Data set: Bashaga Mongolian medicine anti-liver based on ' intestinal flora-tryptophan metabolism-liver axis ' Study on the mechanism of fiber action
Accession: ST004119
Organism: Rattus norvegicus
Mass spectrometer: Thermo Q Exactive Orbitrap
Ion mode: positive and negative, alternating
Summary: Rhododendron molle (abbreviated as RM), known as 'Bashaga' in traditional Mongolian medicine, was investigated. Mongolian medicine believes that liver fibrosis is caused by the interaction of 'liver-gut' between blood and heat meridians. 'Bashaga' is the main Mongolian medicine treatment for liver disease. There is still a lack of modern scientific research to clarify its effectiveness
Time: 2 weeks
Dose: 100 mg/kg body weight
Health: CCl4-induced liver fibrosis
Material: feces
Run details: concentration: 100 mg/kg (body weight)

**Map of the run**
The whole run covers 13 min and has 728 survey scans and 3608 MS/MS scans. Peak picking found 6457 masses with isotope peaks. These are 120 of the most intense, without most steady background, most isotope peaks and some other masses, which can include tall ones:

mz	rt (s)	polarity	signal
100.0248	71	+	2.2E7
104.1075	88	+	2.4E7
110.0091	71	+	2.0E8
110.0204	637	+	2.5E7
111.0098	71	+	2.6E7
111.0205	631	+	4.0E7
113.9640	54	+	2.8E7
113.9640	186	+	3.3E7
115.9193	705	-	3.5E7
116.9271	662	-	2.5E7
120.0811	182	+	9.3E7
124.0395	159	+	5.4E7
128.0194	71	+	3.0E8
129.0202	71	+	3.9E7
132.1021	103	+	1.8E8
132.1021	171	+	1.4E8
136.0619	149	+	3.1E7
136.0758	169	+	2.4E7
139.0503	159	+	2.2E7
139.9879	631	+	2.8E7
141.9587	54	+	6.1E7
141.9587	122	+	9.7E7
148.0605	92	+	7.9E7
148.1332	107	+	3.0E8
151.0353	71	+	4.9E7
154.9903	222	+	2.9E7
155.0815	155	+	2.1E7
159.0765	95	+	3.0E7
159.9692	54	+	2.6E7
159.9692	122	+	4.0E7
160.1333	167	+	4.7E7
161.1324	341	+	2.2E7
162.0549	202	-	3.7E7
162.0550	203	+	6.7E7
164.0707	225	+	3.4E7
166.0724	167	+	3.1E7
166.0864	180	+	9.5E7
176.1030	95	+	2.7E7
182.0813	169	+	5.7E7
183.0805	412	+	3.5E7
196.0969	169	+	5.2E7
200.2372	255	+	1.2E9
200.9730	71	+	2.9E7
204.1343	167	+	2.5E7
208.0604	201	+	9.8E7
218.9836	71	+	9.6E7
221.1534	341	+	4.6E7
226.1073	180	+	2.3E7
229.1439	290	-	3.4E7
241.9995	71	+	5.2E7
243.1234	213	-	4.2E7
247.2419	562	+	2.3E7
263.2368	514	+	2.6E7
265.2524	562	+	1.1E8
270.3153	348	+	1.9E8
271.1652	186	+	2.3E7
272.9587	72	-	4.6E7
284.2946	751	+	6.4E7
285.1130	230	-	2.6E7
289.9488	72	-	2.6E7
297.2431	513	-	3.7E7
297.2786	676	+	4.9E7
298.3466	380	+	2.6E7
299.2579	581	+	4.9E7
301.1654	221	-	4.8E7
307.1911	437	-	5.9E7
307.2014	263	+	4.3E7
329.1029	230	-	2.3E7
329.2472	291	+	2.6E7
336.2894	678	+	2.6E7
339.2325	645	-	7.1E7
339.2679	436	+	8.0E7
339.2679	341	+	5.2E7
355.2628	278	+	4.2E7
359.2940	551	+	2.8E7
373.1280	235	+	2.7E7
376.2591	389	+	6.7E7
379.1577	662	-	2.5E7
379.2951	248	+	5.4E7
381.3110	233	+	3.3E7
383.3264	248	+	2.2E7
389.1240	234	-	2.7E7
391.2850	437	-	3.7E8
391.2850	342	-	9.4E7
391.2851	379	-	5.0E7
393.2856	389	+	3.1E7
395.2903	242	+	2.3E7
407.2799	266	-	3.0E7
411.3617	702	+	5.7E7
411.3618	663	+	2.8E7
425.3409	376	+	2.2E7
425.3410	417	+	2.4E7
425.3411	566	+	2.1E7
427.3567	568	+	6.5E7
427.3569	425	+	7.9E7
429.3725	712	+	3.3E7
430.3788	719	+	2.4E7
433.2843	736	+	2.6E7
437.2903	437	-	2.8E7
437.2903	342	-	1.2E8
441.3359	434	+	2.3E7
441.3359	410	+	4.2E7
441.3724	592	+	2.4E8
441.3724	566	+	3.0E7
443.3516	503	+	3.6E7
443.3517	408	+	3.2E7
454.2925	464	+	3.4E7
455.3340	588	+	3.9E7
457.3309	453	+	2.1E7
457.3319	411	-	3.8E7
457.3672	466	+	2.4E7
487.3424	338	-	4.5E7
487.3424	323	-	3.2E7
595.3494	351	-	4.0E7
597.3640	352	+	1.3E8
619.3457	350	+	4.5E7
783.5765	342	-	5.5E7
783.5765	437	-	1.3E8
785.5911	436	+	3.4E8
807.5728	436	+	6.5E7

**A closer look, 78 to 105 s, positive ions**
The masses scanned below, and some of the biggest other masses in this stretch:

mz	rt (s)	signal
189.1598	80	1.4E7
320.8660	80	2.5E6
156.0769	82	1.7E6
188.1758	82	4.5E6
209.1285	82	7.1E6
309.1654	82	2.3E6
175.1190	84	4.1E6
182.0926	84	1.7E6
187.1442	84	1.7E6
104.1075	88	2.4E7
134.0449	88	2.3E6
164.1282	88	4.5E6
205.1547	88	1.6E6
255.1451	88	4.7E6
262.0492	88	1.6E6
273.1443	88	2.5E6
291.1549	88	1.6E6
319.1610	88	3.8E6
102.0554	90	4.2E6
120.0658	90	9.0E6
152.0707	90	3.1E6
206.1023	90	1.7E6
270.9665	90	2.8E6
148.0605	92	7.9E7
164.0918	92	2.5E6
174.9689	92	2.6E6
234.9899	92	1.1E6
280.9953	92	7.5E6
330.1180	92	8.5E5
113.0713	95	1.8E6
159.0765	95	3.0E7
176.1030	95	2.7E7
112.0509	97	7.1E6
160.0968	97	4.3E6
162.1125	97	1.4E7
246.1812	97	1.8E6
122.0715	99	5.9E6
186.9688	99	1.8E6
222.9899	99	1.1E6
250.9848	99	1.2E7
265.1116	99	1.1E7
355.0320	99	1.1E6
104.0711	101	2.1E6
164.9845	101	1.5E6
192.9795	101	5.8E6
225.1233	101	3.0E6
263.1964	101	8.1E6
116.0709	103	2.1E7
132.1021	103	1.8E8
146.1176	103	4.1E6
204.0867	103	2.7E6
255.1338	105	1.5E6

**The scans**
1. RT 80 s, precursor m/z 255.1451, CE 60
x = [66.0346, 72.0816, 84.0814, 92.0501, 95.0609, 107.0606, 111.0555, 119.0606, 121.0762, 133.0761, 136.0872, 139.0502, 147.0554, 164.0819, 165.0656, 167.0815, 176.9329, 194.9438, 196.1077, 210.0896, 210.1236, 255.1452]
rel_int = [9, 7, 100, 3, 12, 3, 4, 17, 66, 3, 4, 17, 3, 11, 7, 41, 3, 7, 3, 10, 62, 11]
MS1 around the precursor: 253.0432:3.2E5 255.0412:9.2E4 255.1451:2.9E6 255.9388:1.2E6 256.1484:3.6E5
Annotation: The ion is C11H19N4O3+. Likely class: Carboxylic acids and derivatives.
Assigned peaks:
- 66.0346 = C4H4N+
- 72.0816 = C4H10N+
- 84.0814 = C5H10N+
- 95.0609 = C5H7N2+
- 111.0555 = C5H7N2O+
- 119.0606 = C7H7N2+
- 121.0762 = C7H9N2+
- 136.0872 = C7H10N3+
- 139.0502 = C6H7N2O2+
- 164.0819 = C8H10N3O+ loss of C3H9NO2
- 165.0656 = C8H9N2O2+ loss of C3H10N2O
- 167.0815 = C8H11N2O2+ loss of C3H8N2O
- 210.1236 = C10H16N3O2+ loss of CH3NO
- 255.1452 = C11H19N4O3+ precursor

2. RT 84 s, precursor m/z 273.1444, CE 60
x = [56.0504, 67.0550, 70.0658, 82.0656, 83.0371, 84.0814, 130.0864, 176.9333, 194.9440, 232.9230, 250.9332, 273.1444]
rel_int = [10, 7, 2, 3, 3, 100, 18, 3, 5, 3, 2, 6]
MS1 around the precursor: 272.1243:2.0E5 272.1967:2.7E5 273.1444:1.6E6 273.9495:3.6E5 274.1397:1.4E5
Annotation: The ion is C12H21N2O5+. Likely class: Carboxylic acids and derivatives.
Assigned peaks:
- 56.0504 = C3H6N+
- 67.0550 = C5H7+
- 84.0814 = C5H10N+
- 130.0864 = C6H12NO2+
- 273.1444 = C12H21N2O5+ precursor

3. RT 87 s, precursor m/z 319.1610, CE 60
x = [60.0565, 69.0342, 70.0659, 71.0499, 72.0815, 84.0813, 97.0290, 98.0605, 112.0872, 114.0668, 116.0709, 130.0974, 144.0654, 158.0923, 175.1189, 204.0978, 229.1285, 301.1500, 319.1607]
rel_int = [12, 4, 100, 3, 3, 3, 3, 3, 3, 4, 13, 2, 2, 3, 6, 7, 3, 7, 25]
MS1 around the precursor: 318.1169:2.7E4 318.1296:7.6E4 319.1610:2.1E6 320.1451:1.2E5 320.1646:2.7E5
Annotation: Likely formula C12H22N4O6 ([M+H]+, ion C12H23N4O6+). Likely class: Carboxylic acids and derivatives.
Candidates for C12H22N4O6 [M+H]+, with the chance of each:
- Imidazolone A, NC(CCCN=C1NC(=O)C(CC(O)C(O)CO)N1)C(=O)O 21%
- NC1=NC(CC(O)C(O)CO)C(=O)N1CCCC(N)C(=O)O 10%
- NC(CCCN=C1NC(C(=O)O)CC(C(O)CO)N1)C(=O)O (in silico) 3%
- NC(CCCN=C1NCC(C(=O)C(O)C(O)CO)N1)C(=O)O (in silico) 3%
- not listed 63%
Assigned peaks:
- 70.0659 = C4H8N+
- 114.0668 = C4H8N3O+
- 116.0709 = C5H10NO2+
- 175.1189 = C6H15N4O2+
- 204.0978 = C7H14N3O4+
- 319.1607 = C12H23N4O6+ precursor

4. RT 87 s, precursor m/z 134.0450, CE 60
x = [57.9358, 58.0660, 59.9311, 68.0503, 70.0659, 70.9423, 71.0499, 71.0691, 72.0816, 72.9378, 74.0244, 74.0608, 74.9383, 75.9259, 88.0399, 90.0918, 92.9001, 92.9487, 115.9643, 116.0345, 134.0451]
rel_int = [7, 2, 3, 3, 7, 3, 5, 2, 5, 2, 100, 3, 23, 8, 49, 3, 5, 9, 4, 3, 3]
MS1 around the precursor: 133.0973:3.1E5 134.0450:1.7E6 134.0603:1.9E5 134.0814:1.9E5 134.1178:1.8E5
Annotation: Likely Aspartic acid, NC(CC(=O)O)C(=O)O (C4H7NO4, [M+H]+). Likely class: Carboxylic acids and derivatives.
Candidates for C4H7NO4 [M+H]+, with the chance of each:
- Aspartic acid, NC(CC(=O)O)C(=O)O 90%
- not listed 10%
Assigned peaks:
- 74.0244 = C2H4NO2+ loss of C2H4O2
- 88.0399 = C3H6NO2+ loss of CH2O2
- 134.0451 = C4H8NO4+ precursor

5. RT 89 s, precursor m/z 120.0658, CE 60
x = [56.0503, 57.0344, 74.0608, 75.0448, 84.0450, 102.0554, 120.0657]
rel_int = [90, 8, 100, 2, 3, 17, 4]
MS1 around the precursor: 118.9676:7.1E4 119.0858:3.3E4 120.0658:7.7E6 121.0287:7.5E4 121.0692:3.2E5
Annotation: Likely formula C4H9NO3 ([M+H]+, ion C4H10NO3+). Likely class: Carboxylic acids and derivatives.
Candidates for C4H9NO3 [M+H]+, with the chance of each:
- threonine, CC(O)C(N)C(=O)O 16%
- not listed 84%
Assigned peaks:
- 56.0503 = C3H6N+ loss of CH2O2 + H2O
- 57.0344 = C3H5O+ loss of CH5NO2
- 74.0608 = C3H8NO+ loss of CH2O2
- 102.0554 = C4H8NO2+ loss of H2O
- 120.0657 = C4H10NO3+ precursor

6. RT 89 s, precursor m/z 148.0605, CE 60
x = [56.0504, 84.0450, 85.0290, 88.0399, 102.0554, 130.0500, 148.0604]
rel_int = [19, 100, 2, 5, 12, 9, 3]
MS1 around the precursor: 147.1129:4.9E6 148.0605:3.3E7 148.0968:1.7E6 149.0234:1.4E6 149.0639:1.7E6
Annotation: glutamic acid, C5H9NO4, [M+H]+, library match (level 2). SMILES NC(CCC(=O)O)C(=O)O. (Organic acids and derivatives > Carboxylic acids and derivatives).
Assigned peaks:
- 56.0504 = C3H6N+ loss of C2H4O4
- 84.0450 = C4H6NO+ loss of CH2O2 + H2O
- 85.0290 = C4H5O2+ loss of CH5NO2
- 102.0554 = C4H8NO2+ loss of CH2O2
- 130.0500 = C5H8NO3+ loss of H2O
- 148.0604 = C5H10NO4+ precursor

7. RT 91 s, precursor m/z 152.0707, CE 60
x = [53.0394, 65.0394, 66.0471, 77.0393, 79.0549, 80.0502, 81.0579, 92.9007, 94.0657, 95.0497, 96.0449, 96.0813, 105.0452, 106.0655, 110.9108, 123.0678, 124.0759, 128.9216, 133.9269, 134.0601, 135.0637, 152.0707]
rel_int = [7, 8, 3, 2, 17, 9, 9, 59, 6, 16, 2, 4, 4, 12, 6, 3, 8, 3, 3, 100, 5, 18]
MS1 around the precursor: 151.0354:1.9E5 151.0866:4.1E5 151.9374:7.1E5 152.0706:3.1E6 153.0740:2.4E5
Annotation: Likely formula C8H9NO2 ([M+H]+, ion C8H10NO2+).
Assigned peaks:
- 53.0394 = C4H5+ loss of C4H5NO2
- 65.0394 = C5H5+ loss of C3H5NO2
- 79.0549 = C6H7+ loss of C2H3NO2
- 80.0502 = C5H6N+ loss of C3H4O2
- 94.0657 = C6H8N+ loss of C2H2O2
- 95.0497 = C6H7O+ loss of C2H3NO
- 106.0655 = C7H8N+ loss of CH2O2
- 124.0759 = C7H10NO+ loss of CO
- 134.0601 = C8H8NO+ loss of H2O
- 152.0707 = C8H10NO2+ precursor

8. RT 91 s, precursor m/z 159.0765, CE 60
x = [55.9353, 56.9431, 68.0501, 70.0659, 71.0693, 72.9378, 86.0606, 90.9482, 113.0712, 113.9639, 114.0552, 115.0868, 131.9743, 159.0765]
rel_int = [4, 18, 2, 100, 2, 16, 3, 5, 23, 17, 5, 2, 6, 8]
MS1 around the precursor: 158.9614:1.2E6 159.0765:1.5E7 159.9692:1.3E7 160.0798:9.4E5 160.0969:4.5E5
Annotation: The ion is C6H11N2O3+. Likely class: Carboxylic acids and derivatives.
Assigned peaks:
- 70.0659 = C4H8N+ loss of C2H3NO3
- 113.0712 = C5H9N2O+ loss of CH2O2
- 114.0552 = C5H8NO2+ loss of CH3NO
- 159.0765 = C6H11N2O3+ precursor

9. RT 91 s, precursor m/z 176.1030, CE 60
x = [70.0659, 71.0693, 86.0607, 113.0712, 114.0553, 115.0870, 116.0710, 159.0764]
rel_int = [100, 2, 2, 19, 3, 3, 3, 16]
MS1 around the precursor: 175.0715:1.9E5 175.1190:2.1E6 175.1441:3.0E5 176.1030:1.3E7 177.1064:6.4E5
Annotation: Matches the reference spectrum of Citrulline. Formula C6H13N3O3, ion [M+H]+, structure N=C(O)NCCCC(N)C(=O)O. Class: Organic acids and derivatives / Carboxylic acids and derivatives.
Assigned peaks:
- 70.0659 = C4H8N+
- 86.0607 = C4H8NO+ loss of C2H6N2O2
- 113.0712 = C5H9N2O+ loss of CH5NO2
- 114.0553 = C5H8NO2+ loss of CH6N2O
- 115.0870 = C5H11N2O+ loss of CH3NO2
- 116.0710 = C5H10NO2+ from *CCCC(N)C(=O)O
- 159.0764 = C6H11N2O3+ loss of NH3

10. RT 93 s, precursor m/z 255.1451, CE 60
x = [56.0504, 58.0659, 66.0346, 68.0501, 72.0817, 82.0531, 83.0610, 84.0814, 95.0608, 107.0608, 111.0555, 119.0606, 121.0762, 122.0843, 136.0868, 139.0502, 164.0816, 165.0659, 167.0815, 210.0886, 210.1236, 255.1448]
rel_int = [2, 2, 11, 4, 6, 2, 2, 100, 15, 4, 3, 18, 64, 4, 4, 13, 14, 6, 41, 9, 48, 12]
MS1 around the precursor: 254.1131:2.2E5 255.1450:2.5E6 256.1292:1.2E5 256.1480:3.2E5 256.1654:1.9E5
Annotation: The ion is C11H19N4O3+. Likely class: Carboxylic acids and derivatives.
Assigned peaks:
- 66.0346 = C4H4N+
- 72.0817 = C4H10N+
- 84.0814 = C5H10N+
- 95.0608 = C5H7N2+
- 119.0606 = C7H7N2+
- 121.0762 = C7H9N2+
- 139.0502 = C6H7N2O2+
- 164.0816 = C8H10N3O+ loss of C3H9NO2
- 165.0659 = C8H9N2O2+ loss of C3H10N2O
- 167.0815 = C8H11N2O2+ loss of C3H8N2O
- 210.0886 = C9H12N3O3+ loss of C2H7N
- 210.1236 = C10H16N3O2+ loss of CH3NO
- 255.1448 = C11H19N4O3+ precursor

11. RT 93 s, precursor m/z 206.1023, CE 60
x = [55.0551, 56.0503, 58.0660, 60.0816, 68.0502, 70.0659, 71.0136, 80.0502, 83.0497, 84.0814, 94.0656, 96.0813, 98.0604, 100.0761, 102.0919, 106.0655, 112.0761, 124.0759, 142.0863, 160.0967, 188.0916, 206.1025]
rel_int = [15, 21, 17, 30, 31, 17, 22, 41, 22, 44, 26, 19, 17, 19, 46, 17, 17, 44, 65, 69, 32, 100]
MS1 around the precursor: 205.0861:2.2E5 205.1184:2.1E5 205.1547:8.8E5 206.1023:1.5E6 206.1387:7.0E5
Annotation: Likely formula C8H15NO5 ([M+H]+, ion C8H16NO5+).
Candidates for C8H15NO5 [M+H]+, with the chance of each:
- Casuarine, OCC1C(O)C(O)C2C(O)C(O)CN12 10%
- not listed 90%
Assigned peaks:
- 55.0551 = C4H7+
- 56.0503 = C3H6N+
- 58.0660 = C3H8N+
- 60.0816 = C3H10N+
- 68.0502 = C4H6N+
- 70.0659 = C4H8N+
- 71.0136 = C3H3O2+
- 80.0502 = C5H6N+
- 83.0497 = C5H7O+
- 84.0814 = C5H10N+
- 94.0656 = C6H8N+
- 96.0813 = C6H10N+
- 98.0604 = C5H8NO+
- 100.0761 = C5H10NO+
- 102.0919 = C5H12NO+
- 106.0655 = C7H8N+
- 112.0761 = C6H10NO+ loss of C2H6O4
- 124.0759 = C7H10NO+
- 142.0863 = C7H12NO2+ loss of CH2O2 + H2O
- 160.0967 = C7H14NO3+ loss of CH2O2
- 188.0916 = C8H14NO4+ loss of H2O
- 206.1025 = C8H16NO5+ precursor

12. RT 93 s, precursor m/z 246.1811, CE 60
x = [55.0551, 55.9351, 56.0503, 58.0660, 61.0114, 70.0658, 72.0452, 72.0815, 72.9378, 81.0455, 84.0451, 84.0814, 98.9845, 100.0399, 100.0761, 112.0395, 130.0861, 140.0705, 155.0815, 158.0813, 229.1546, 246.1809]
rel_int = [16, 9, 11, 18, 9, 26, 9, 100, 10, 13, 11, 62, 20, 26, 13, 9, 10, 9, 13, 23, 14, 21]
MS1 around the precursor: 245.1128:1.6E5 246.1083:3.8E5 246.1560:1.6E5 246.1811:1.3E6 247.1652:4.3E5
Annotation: Best ion formula, uncertain: C11H24N3O3+.
Assigned peaks:
- 55.0551 = C4H7+
- 56.0503 = C3H6N+
- 58.0660 = C3H8N+
- 70.0658 = C4H8N+
- 72.0452 = C3H6NO+
- 72.0815 = C4H10N+
- 81.0455 = C4H5N2+
- 84.0451 = C4H6NO+
- 84.0814 = C5H10N+
- 100.0399 = C4H6NO2+
- 100.0761 = C5H10NO+
- 112.0395 = C5H6NO2+
- 130.0861 = C6H12NO2+
- 158.0813 = C7H12NO3+ loss of C4H12N2
- 229.1546 = C11H21N2O3+ loss of NH3
- 246.1809 = C11H24N3O3+ precursor

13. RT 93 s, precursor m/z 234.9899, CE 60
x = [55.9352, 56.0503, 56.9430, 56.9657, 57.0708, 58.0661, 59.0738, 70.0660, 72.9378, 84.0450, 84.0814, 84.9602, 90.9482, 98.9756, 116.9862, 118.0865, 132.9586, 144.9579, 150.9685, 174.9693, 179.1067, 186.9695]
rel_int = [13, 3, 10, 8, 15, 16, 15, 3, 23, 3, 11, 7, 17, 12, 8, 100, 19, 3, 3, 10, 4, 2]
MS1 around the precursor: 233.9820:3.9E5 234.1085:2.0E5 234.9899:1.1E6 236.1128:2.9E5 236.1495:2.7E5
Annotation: Reads as inorganic or metal-containing ion. This scan alone may not settle the call.

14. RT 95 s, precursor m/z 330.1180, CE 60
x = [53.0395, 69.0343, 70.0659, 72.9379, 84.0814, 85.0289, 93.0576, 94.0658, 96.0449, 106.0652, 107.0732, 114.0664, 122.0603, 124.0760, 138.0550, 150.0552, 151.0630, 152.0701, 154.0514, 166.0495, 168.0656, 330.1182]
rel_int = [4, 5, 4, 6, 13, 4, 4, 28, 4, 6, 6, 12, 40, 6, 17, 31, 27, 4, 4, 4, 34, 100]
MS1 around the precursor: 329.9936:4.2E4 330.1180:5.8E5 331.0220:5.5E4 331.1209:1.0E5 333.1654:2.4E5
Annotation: The ion is C14H20NO8+.
Assigned peaks:
- 53.0395 = C4H5+
- 69.0343 = C4H5O+
- 70.0659 = C4H8N+
- 84.0814 = C5H10N+
- 85.0289 = C4H5O2+
- 94.0658 = C6H8N+
- 96.0449 = C5H6NO+
- 106.0652 = C7H8N+
- 107.0732 = C7H9N+•
- 122.0603 = C7H8NO+
- 124.0760 = C7H10NO+
- 138.0550 = C7H8NO2+
- 150.0552 = C8H8NO2+
- 151.0630 = C8H9NO2+•
- 154.0514 = C7H8NO3+
- 166.0495 = C8H8NO3+
- 168.0656 = C8H10NO3+
- 330.1182 = C14H20NO8+ precursor

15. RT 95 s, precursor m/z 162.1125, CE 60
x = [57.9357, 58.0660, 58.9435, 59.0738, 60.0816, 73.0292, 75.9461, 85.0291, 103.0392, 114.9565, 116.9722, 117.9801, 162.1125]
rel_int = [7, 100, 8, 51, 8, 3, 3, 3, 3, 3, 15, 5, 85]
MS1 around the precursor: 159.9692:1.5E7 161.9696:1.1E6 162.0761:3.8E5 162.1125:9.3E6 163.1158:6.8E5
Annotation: The ion is C7H16NO3+.
Candidates, with the chance of each:
- C[N+](C)(C)CC(O)C(=O)CO as [M]+ (in silico) 16%
- homoserine betaine, C[N+](C)(C)C(CCO)C(=O)[O-] as [M+H]+ 8%
- (2-hydroxy-3-methoxy-3-oxopropyl)-trimethylazanium, COC(=O)C(O)C[N+](C)(C)C as [M]+ 6%
- Carnitine, C[N+](C)(C)CC(O)CC(=O)O as [M]+ 5%
- C[N+](C)(C)C(C=O)C(O)CO as [M]+ (in silico) 3%
- not listed 62%
Assigned peaks:
- 58.0660 = C3H8N+
- 60.0816 = C3H10N+
- 162.1125 = C7H16NO3+ precursor

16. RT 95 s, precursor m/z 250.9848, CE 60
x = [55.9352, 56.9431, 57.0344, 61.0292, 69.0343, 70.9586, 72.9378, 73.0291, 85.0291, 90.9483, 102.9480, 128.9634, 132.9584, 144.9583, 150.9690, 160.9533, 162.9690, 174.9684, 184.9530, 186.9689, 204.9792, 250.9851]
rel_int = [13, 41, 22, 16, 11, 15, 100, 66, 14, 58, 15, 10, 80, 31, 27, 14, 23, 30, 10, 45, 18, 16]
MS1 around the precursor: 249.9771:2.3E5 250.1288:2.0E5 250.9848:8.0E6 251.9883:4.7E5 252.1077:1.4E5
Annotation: Reads as inorganic or metal-containing ion.

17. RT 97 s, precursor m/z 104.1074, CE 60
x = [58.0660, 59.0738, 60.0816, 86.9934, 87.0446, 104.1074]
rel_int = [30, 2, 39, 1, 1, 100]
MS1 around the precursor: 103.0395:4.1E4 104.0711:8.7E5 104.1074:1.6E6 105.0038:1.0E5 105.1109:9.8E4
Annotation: C5H14NO, seen as [M]+; assigned to Choline, C[N+](C)(C)CCO. Likely class: Organonitrogen compounds.
Candidates for C5H14NO [M]+, with the chance of each:
- Choline, C[N+](C)(C)CCO 91%
- not listed 9%
Assigned peaks:
- 58.0660 = C3H8N+ dimethyliminium
- 60.0816 = C3H10N+ protonated trimethylamine
- 104.1074 = C5H14NO+ precursor

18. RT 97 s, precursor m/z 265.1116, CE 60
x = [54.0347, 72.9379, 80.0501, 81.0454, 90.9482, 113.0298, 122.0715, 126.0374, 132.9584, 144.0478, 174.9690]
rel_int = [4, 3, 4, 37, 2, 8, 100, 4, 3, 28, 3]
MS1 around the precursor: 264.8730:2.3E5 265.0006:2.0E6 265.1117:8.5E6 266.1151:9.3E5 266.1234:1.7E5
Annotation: Level 2: Thiamine | C12H17N4OS | [M]+ | Cc1ncc(C[n+]2csc(CCO)c2C)c(=N)[nH]1. (Diazines).
Assigned peaks:
- 54.0347 = C3H4N+
- 80.0501 = C5H6N+
- 81.0454 = C4H5N2+
- 122.0715 = C6H8N3+ from *Cc1cnc(C)[nH]c1=N
- 126.0374 = C6H8NS+
- 144.0478 = C6H10NOS+

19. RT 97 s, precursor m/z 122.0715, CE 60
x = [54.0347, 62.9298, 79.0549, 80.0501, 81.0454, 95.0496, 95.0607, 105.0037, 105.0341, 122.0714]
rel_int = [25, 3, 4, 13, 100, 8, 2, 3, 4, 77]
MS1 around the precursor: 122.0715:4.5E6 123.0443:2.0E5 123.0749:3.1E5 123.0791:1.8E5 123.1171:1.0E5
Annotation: Appears at about the same time as scan 18, which has this ion among its fragments, so it may be a piece formed before the scan. Without that clue: The ion is C6H8N3+.
Assigned peaks:
- 54.0347 = C3H4N+ loss of C3H4N2
- 80.0501 = C5H6N+ loss of CH2N2
- 81.0454 = C4H5N2+ loss of C2H3N
- 122.0714 = C6H8N3+ precursor

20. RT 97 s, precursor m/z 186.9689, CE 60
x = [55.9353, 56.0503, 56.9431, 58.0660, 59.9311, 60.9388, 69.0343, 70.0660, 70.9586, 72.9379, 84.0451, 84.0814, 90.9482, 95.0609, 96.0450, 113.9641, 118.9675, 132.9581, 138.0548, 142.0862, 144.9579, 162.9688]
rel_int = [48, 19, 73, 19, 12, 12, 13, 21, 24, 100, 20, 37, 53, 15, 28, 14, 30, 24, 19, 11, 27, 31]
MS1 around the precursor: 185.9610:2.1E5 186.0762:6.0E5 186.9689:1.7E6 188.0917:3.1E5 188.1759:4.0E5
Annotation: Likely iron adduct ion: FeC5H7O4+.

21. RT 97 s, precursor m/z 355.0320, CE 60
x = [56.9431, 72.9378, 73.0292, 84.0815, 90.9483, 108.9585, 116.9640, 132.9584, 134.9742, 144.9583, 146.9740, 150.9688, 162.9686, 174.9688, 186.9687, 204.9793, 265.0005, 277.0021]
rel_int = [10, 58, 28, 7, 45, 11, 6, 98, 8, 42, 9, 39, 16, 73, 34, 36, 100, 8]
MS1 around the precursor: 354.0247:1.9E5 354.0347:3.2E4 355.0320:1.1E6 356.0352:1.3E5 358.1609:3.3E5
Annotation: Reads as inorganic or metal-containing ion.

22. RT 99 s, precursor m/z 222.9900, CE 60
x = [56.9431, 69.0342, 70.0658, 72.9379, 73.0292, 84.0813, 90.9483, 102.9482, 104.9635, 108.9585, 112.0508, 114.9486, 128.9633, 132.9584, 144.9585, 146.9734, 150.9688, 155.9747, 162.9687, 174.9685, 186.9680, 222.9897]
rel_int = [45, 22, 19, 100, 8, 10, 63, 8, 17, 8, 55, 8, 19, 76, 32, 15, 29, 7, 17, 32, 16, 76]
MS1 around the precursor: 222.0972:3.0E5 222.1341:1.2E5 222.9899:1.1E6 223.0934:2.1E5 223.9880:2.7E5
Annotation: Reads as inorganic or metal-containing ion.

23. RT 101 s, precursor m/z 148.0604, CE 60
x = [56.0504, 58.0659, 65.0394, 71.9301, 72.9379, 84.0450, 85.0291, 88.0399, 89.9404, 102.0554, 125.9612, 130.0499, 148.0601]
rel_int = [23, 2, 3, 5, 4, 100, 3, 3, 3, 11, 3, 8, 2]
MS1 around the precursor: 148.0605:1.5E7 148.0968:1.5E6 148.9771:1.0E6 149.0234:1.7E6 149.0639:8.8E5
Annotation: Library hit: glutamic acid; C5H9NO4; [M+H]+; NC(CCC(=O)O)C(=O)O. (Carboxylic acids and derivatives).
Assigned peaks:
- 56.0504 = C3H6N+ loss of C2H4O4
- 84.0450 = C4H6NO+ loss of CH2O2 + H2O
- 85.0291 = C4H5O2+ loss of CH5NO2
- 102.0554 = C4H8NO2+ loss of CH2O2
- 130.0499 = C5H8NO3+ loss of H2O
- 148.0601 = C5H10NO4+ precursor

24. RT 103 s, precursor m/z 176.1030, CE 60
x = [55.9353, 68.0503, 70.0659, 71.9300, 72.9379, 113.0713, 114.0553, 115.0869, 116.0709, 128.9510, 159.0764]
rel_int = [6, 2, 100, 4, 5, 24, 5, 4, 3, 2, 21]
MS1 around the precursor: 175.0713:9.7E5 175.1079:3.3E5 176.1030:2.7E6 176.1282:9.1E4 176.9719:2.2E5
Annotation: [M+H]+, C6H13N3O3, N=C(O)NCCCC(N)C(=O)O, Citrulline [level 2]. (Organic acids and derivatives / Carboxylic acids and derivatives).
Assigned peaks:
- 68.0503 = C4H6N+
- 70.0659 = C4H8N+
- 113.0713 = C5H9N2O+ loss of CH5NO2
- 114.0553 = C5H8NO2+ loss of CH6N2O
- 115.0869 = C5H11N2O+ loss of CH3NO2
- 116.0709 = C5H10NO2+ from *CCCC(N)C(=O)O
- 159.0764 = C6H11N2O3+ loss of NH3

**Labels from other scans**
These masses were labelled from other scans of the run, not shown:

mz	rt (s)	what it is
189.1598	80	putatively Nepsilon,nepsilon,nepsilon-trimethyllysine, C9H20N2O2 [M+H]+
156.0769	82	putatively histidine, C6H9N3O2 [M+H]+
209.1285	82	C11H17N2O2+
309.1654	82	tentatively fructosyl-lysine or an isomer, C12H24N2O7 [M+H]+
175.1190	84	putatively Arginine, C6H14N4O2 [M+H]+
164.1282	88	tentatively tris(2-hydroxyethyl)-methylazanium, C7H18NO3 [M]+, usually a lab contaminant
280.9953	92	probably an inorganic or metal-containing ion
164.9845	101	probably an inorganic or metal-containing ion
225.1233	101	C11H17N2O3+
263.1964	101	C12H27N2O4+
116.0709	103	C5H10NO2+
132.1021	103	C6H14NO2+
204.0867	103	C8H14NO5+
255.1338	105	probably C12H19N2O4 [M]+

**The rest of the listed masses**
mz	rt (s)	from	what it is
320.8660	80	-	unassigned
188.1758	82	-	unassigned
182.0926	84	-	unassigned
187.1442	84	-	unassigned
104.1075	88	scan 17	Choline, C5H14NO [M]+
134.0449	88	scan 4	likely Aspartic acid, C4H7NO4 [M+H]+
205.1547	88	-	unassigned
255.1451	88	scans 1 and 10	C11H19N4O3+
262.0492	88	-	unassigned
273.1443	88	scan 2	C12H21N2O5+
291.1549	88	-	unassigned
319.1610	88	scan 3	probably C12H22N4O6 [M+H]+
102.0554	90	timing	probably an in-source fragment of the molecule that gives 148.0605 (putatively glutamic acid)
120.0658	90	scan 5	probably C4H9NO3 [M+H]+
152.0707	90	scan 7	probably C8H9NO2 [M+H]+
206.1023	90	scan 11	probably C8H15NO5 [M+H]+
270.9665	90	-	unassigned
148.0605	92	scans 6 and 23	putatively glutamic acid, C5H9NO4 [M+H]+
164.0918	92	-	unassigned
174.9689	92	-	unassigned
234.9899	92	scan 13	probably an inorganic or metal-containing ion
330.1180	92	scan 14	C14H20NO8+
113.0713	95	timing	probably an in-source fragment of the molecule that gives 176.1030 (putatively Citrulline)
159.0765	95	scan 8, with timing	probably [M+H-NH3]+ of the molecule that gives 176.1030 (putatively Citrulline)
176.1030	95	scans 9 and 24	putatively Citrulline, C6H13N3O3 [M+H]+
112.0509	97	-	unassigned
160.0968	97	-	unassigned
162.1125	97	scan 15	C7H16NO3+
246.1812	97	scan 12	tentatively C11H24N3O3+
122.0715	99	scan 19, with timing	C6H8N3+, probably an in-source fragment of the molecule that gives 265.1116 (putatively Thiamine)
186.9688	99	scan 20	probably an iron adduct ion
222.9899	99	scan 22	probably an inorganic or metal-containing ion
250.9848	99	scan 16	probably an inorganic or metal-containing ion
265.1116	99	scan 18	putatively Thiamine, C12H17N4OS [M]+
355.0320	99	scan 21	probably an inorganic or metal-containing ion
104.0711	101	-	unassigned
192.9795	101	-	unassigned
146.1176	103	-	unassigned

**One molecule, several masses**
- At 92 s, 2 masses probably come from one molecule, putatively glutamic acid (C5H9NO4): 148.0605 [M+H]+ and 102.0554 fragment.
- At 95 s, 3 masses probably come from one molecule, putatively Citrulline (C6H13N3O3): 176.1030 [M+H]+, 159.0765 [M+H-NH3]+ and 113.0713 fragment.
- At 99 s, 2 masses probably come from one molecule, putatively Thiamine (C12H17N4OS): 265.1116 [M]+ and 122.0715 fragment.